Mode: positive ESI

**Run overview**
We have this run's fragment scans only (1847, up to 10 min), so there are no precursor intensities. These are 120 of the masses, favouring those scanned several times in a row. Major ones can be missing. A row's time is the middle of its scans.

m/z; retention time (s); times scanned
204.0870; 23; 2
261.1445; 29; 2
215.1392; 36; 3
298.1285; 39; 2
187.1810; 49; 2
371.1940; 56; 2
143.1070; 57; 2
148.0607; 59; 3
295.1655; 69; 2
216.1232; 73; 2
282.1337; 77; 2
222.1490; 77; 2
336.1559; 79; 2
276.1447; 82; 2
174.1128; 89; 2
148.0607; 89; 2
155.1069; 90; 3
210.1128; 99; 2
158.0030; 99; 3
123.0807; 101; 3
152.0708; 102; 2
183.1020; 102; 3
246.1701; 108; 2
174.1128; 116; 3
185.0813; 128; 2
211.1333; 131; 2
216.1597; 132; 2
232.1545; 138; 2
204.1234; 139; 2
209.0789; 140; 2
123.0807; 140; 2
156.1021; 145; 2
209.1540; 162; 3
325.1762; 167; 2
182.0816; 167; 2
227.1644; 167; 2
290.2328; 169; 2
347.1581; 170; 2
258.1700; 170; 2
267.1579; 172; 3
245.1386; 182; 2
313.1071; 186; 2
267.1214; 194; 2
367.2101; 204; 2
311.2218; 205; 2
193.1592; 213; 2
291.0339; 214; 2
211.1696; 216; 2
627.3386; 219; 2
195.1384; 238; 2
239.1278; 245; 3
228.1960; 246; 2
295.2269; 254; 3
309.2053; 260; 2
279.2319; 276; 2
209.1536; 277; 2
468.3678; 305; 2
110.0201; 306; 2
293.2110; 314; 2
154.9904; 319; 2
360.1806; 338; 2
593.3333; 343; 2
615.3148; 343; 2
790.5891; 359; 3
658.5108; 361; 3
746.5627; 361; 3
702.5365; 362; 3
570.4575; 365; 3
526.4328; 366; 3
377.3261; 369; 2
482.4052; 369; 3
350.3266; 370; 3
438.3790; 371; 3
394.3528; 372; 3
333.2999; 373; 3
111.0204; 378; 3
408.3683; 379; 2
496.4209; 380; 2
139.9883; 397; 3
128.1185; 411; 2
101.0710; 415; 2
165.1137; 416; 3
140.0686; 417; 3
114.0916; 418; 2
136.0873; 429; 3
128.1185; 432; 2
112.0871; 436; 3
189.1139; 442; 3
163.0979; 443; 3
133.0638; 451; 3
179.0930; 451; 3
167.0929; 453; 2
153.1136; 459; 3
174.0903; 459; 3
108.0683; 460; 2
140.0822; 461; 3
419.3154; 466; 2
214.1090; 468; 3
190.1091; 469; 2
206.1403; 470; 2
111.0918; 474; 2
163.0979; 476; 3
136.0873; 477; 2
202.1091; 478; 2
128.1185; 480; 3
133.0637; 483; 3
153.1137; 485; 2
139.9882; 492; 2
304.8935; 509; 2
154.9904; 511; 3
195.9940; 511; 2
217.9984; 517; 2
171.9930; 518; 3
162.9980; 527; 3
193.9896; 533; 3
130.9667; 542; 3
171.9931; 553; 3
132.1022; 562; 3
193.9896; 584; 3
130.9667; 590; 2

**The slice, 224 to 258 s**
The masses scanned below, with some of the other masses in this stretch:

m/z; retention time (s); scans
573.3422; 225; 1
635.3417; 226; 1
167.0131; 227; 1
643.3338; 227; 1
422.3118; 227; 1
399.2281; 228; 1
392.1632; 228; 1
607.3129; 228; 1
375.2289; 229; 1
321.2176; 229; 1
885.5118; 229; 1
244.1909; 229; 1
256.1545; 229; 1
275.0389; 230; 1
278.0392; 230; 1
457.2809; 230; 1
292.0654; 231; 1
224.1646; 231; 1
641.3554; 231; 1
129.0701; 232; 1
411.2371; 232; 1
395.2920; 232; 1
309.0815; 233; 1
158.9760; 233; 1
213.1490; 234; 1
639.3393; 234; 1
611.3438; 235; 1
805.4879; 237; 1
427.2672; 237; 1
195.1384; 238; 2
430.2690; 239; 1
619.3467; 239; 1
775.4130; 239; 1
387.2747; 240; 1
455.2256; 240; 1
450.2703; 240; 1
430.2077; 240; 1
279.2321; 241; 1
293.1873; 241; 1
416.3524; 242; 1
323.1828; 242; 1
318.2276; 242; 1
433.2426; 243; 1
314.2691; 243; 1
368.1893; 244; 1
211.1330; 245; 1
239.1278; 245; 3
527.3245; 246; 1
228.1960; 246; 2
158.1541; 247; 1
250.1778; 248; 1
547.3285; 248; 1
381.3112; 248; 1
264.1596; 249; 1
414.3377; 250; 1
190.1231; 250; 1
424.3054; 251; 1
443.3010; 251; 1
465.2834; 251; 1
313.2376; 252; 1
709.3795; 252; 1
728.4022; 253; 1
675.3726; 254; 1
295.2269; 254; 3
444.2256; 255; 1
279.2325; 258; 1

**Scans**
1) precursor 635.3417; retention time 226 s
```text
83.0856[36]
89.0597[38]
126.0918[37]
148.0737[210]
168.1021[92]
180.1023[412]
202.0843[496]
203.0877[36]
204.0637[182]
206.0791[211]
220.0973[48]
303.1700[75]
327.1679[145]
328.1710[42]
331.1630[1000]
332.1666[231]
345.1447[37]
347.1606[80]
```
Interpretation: Tentative composition C33H48N4NaO7+. A better scan would help confirm this.

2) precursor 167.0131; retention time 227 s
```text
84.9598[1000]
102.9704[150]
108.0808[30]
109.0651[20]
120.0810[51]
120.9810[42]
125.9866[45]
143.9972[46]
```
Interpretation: Likely calcium adduct ion: CaC5H7N2O2+.

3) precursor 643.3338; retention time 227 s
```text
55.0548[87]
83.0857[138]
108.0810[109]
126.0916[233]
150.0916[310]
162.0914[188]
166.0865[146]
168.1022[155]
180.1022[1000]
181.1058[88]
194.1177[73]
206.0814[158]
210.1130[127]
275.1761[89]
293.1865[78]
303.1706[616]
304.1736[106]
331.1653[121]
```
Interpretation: Fragments with one fitting formula: 168.1022 C9H14NO2+, 166.0865 C9H12NO2+, 150.0916 C9H12NO+, 126.0916 C7H12NO+, 83.0857 C6H11+. Formula candidates: C33H47N4O9+, score 0.23.

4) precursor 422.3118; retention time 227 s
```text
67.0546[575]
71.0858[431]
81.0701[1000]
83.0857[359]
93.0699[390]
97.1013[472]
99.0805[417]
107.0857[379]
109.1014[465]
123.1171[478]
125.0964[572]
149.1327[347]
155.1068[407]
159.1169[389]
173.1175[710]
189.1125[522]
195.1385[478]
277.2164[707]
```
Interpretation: Assigned product ions: 277.2164 C18H29O2+, 173.1175 C9H17O3+, 81.0701 C6H9+, 67.0546 C5H7+. Likely the lipid MG 18:1;O3 (C21H40O7, [M+NH4]+).

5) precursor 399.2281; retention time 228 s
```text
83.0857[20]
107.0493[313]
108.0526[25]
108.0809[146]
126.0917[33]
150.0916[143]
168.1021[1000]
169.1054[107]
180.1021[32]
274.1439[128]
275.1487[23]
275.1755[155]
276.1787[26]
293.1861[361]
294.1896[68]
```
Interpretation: Likely formula C23H30N2O4 ([M+H]+, ion C23H31N2O4+).

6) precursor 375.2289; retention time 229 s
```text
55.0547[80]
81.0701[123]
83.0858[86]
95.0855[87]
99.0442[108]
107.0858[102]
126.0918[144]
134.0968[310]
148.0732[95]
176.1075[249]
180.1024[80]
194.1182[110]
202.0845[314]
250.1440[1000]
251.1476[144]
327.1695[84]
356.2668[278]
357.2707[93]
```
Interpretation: Fragments with one fitting formula: 134.0968 C9H12N+, 126.0918 C7H12NO+, 107.0858 C8H11+, 99.0442 C5H7O2+, 81.0701 C6H9+.

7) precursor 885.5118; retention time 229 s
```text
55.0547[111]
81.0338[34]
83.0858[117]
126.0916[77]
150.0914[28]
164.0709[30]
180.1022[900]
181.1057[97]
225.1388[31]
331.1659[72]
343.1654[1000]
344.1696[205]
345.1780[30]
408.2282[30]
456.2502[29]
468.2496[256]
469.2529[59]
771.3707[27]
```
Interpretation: Fragments with one fitting formula: 126.0916 C7H12NO+, 83.0858 C6H11+, 55.0547 C4H7+.

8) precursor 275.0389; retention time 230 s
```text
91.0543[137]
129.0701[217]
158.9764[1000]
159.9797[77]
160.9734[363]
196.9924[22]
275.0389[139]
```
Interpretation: Tentative composition C16H13Cl2+.

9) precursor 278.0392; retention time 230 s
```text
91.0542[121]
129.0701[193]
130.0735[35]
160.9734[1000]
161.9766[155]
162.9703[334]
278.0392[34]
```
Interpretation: Likely inorganic or metal-containing ion.

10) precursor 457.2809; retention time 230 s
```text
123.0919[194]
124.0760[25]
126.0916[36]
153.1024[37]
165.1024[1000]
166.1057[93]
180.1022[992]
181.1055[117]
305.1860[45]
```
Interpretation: Tentative composition C25H37N4O4+.

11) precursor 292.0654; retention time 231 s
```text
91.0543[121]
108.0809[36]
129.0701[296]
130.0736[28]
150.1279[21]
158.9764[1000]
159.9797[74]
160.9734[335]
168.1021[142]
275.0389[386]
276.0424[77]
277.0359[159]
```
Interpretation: The ion is C16H16Cl2N+.

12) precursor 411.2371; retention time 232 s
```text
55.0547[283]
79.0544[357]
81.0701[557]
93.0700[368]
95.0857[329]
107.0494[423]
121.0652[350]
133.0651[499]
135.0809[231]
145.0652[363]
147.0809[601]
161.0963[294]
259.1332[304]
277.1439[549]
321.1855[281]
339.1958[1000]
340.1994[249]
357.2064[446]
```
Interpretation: Likely formula C22H34O7 ([M+H]+, ion C22H35O7+).

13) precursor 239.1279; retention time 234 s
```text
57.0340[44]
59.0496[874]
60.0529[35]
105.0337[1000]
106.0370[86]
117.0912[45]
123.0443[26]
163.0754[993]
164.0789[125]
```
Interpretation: Likely formula C13H18O4 ([M+H]+, ion C13H19O4+).
Possible structures for C13H18O4 [M+H]+ (probability):
- 1-(1-hydroxypropan-2-yloxy)propan-2-yl benzoate, CC(CO)OCC(C)OC(=O)c1ccccc1, p=0.05
- 3-(3-hydroxypropoxy)propyl benzoate, O=C(OCCCOCCCO)c1ccccc1, p=0.04
- 1-(2-hydroxypropoxy)propan-2-yl benzoate, CC(O)COCC(C)OC(=O)c1ccccc1, p=0.03
- other, p=0.88

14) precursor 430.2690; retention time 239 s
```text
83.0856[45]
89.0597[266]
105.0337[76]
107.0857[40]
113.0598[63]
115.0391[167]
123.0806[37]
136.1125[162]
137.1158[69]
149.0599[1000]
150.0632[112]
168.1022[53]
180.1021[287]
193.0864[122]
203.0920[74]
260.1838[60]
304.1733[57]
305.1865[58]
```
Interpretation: Fragments with one fitting formula: 168.1022 C9H14NO2+, 136.1125 C9H14N+, 115.0391 C5H7O3+, 113.0598 C6H9O2+, 89.0597 C4H9O2+.

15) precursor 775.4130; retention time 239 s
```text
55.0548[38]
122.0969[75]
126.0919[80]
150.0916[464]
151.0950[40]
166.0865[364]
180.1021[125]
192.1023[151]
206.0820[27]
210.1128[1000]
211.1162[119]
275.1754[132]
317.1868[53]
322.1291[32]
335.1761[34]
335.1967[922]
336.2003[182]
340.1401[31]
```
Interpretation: Fragments with one fitting formula: 166.0865 C9H12NO2+, 150.0916 C9H12NO+, 126.0919 C7H12NO+, 122.0969 C8H12N+.

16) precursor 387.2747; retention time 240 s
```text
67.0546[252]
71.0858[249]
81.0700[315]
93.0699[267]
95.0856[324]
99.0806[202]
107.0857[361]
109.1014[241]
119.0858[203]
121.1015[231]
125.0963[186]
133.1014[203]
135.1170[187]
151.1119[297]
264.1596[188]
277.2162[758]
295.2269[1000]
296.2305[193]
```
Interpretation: Likely formula C21H38O6 ([M+H]+, ion C21H39O6+).

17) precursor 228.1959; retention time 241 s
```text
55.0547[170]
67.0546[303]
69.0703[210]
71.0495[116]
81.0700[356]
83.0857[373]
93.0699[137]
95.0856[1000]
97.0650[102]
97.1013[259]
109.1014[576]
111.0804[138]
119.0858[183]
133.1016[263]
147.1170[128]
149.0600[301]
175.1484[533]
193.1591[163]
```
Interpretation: The ion is C13H26NO2+.

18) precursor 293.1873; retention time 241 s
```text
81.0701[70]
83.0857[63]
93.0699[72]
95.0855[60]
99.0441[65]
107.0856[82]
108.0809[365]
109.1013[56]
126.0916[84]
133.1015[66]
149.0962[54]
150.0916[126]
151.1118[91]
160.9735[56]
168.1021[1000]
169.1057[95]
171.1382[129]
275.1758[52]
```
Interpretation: The ion is C16H25N2O3+. May be an in-source fragment.

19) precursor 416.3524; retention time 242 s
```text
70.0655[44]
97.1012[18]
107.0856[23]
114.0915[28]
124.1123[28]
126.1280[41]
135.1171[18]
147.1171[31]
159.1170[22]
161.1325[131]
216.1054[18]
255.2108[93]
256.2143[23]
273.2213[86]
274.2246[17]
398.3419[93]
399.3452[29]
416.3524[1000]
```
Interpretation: Formula C27H45NO2, ion [M+H]+. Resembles Tomatidine (CC1CCC2(NC1)OC1CC3C4CCC5CC(O)CCC5(C)C4CCC3(C)C1C2C) but not peak for peak; possibly an isomer.

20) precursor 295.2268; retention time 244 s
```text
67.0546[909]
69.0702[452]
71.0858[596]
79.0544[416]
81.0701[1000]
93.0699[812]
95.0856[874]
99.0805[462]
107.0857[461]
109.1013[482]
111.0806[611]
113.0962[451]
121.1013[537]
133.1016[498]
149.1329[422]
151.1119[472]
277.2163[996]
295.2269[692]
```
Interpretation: The ion is C18H31O3+.

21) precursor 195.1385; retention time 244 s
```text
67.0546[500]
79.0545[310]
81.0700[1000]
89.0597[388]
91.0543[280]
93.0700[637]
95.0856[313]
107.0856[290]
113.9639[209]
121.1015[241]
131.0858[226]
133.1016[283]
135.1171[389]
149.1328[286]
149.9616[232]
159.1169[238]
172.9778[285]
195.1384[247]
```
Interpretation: The ion is C12H19O2+.

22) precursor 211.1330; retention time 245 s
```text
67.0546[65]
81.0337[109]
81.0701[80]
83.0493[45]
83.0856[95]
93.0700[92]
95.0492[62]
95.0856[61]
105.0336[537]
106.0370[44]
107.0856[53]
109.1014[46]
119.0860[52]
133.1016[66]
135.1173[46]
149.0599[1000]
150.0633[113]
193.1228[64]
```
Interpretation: Peaks explained: 149.0599 C9H9O2+, 105.0336 C7H5O+, 81.0337 C5H5O+. The ion is C12H19O3+.

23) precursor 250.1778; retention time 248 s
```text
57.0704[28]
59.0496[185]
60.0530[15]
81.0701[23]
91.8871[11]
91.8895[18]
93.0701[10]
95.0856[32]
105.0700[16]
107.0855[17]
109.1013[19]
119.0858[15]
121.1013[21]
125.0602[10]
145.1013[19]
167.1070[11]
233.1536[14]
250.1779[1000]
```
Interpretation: [M+Na]+ of C13H25NO2; a weak lead is 13-aminotridec-8-enoic acid, NCCCCC=CCCCCCCC(=O)O or something close to it. This ion alone may not settle the call.

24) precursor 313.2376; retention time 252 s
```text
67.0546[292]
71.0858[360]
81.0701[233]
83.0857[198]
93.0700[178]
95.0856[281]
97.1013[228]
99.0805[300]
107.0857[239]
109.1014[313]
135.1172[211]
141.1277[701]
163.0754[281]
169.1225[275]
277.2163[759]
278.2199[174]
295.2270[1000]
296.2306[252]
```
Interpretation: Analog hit: FA 18:2;O | [M+H]+ | delta +15.9949 | +O. So [M+H]+ of C18H32O4. The formula is firmer than the structure.

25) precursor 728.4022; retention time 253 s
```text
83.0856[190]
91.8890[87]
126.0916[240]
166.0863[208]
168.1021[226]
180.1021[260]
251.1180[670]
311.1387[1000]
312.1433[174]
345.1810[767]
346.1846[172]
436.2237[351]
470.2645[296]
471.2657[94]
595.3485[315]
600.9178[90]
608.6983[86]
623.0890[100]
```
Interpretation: Fragments with one fitting formula: 168.1021 C9H14NO2+, 126.0916 C7H12NO+, 83.0856 C6H11+.

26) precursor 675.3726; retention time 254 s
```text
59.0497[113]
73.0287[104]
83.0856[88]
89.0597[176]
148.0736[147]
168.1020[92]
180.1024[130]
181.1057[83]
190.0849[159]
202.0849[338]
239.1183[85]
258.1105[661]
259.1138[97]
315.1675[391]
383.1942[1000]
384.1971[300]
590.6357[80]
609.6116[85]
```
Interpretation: Fragments with one fitting formula: 89.0597 C4H9O2+, 83.0856 C6H11+, 73.0287 C3H5O2+, 59.0497 C3H7O+.

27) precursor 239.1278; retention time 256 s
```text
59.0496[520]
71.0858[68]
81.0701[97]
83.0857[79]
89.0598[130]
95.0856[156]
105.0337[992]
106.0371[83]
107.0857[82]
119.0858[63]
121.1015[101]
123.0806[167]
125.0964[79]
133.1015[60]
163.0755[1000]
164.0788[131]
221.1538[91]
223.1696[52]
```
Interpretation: Likely formula C13H18O4 ([M+H]+, ion C13H19O4+).
Possible structures for C13H18O4 [M+H]+ (probability):
- 1-(2-hydroxypropoxy)propan-2-yl benzoate, CC(O)COCC(C)OC(=O)c1ccccc1, p=0.10
- other, p=0.90

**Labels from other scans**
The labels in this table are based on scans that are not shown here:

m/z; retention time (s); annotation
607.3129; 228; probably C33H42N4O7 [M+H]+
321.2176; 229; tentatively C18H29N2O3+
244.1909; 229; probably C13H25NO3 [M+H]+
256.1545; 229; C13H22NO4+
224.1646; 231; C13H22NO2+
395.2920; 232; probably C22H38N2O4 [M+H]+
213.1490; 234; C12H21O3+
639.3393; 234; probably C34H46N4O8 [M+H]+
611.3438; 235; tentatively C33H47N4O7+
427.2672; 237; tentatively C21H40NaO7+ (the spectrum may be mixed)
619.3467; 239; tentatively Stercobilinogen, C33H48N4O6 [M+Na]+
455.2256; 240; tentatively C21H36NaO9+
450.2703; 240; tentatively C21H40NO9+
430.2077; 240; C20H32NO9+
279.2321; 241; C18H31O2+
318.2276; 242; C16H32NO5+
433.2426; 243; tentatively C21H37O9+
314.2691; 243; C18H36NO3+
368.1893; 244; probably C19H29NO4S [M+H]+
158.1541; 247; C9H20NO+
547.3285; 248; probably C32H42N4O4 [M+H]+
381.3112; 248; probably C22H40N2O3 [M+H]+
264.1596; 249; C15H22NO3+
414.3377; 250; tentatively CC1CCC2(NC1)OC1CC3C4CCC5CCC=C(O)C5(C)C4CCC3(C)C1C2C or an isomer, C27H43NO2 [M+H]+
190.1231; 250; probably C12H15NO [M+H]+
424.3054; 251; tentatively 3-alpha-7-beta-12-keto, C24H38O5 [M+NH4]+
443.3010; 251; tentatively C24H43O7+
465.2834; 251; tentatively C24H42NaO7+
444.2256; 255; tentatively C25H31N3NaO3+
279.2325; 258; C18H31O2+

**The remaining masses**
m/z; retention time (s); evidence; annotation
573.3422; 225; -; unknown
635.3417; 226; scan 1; tentatively C33H48N4NaO7+
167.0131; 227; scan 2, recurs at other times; probably a calcium adduct ion (perhaps background, or a peak's tail)
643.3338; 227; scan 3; unknown
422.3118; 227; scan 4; likely MG 18:1;O3, C21H40O7 [M+NH4]+
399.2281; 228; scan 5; probably C23H30N2O4 [M+H]+
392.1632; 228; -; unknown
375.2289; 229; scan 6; unknown
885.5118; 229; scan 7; unknown
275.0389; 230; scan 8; tentatively C16H13Cl2+
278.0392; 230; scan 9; probably an inorganic or metal-containing ion
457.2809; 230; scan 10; tentatively C25H37N4O4+
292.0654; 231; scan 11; C16H16Cl2N+
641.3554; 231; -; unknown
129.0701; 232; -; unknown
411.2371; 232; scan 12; probably C22H34O7 [M+H]+
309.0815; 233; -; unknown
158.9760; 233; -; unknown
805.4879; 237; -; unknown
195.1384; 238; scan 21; C12H19O2+
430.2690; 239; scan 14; unknown
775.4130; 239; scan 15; unknown
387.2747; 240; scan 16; probably C21H38O6 [M+H]+
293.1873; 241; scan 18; probably C16H25N2O3+
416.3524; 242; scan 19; tentatively Tomatidine or an isomer, C27H45NO2 [M+H]+
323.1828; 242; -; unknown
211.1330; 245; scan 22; C12H19O3+
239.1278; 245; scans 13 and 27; probably C13H18O4 [M+H]+
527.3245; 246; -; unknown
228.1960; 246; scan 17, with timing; probably [M+H]+ of the molecule that gives 250.1778 (tentatively 13-aminotridec-8-enoic acid or an isomer)
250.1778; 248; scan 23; tentatively 13-aminotridec-8-enoic acid or an isomer, C13H25NO2 [M+Na]+
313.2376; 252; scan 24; probably C18H32O4 [M+H]+
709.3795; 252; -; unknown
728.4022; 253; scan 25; unknown
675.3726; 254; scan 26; unknown
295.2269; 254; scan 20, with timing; probably [M+H-H2O]+ of the molecule that gives 313.2376 (C18H32O4)

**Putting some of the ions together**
- At 248 s, 2 masses probably come from one molecule, tentatively 13-aminotridec-8-enoic acid or an isomer (C13H25NO2): 250.1778 [M+Na]+ and 228.1960 [M+H]+.
- At 252 s, 2 masses probably come from one molecule, C18H32O4: 313.2376 [M+H]+ and 295.2269 [M+H-H2O]+.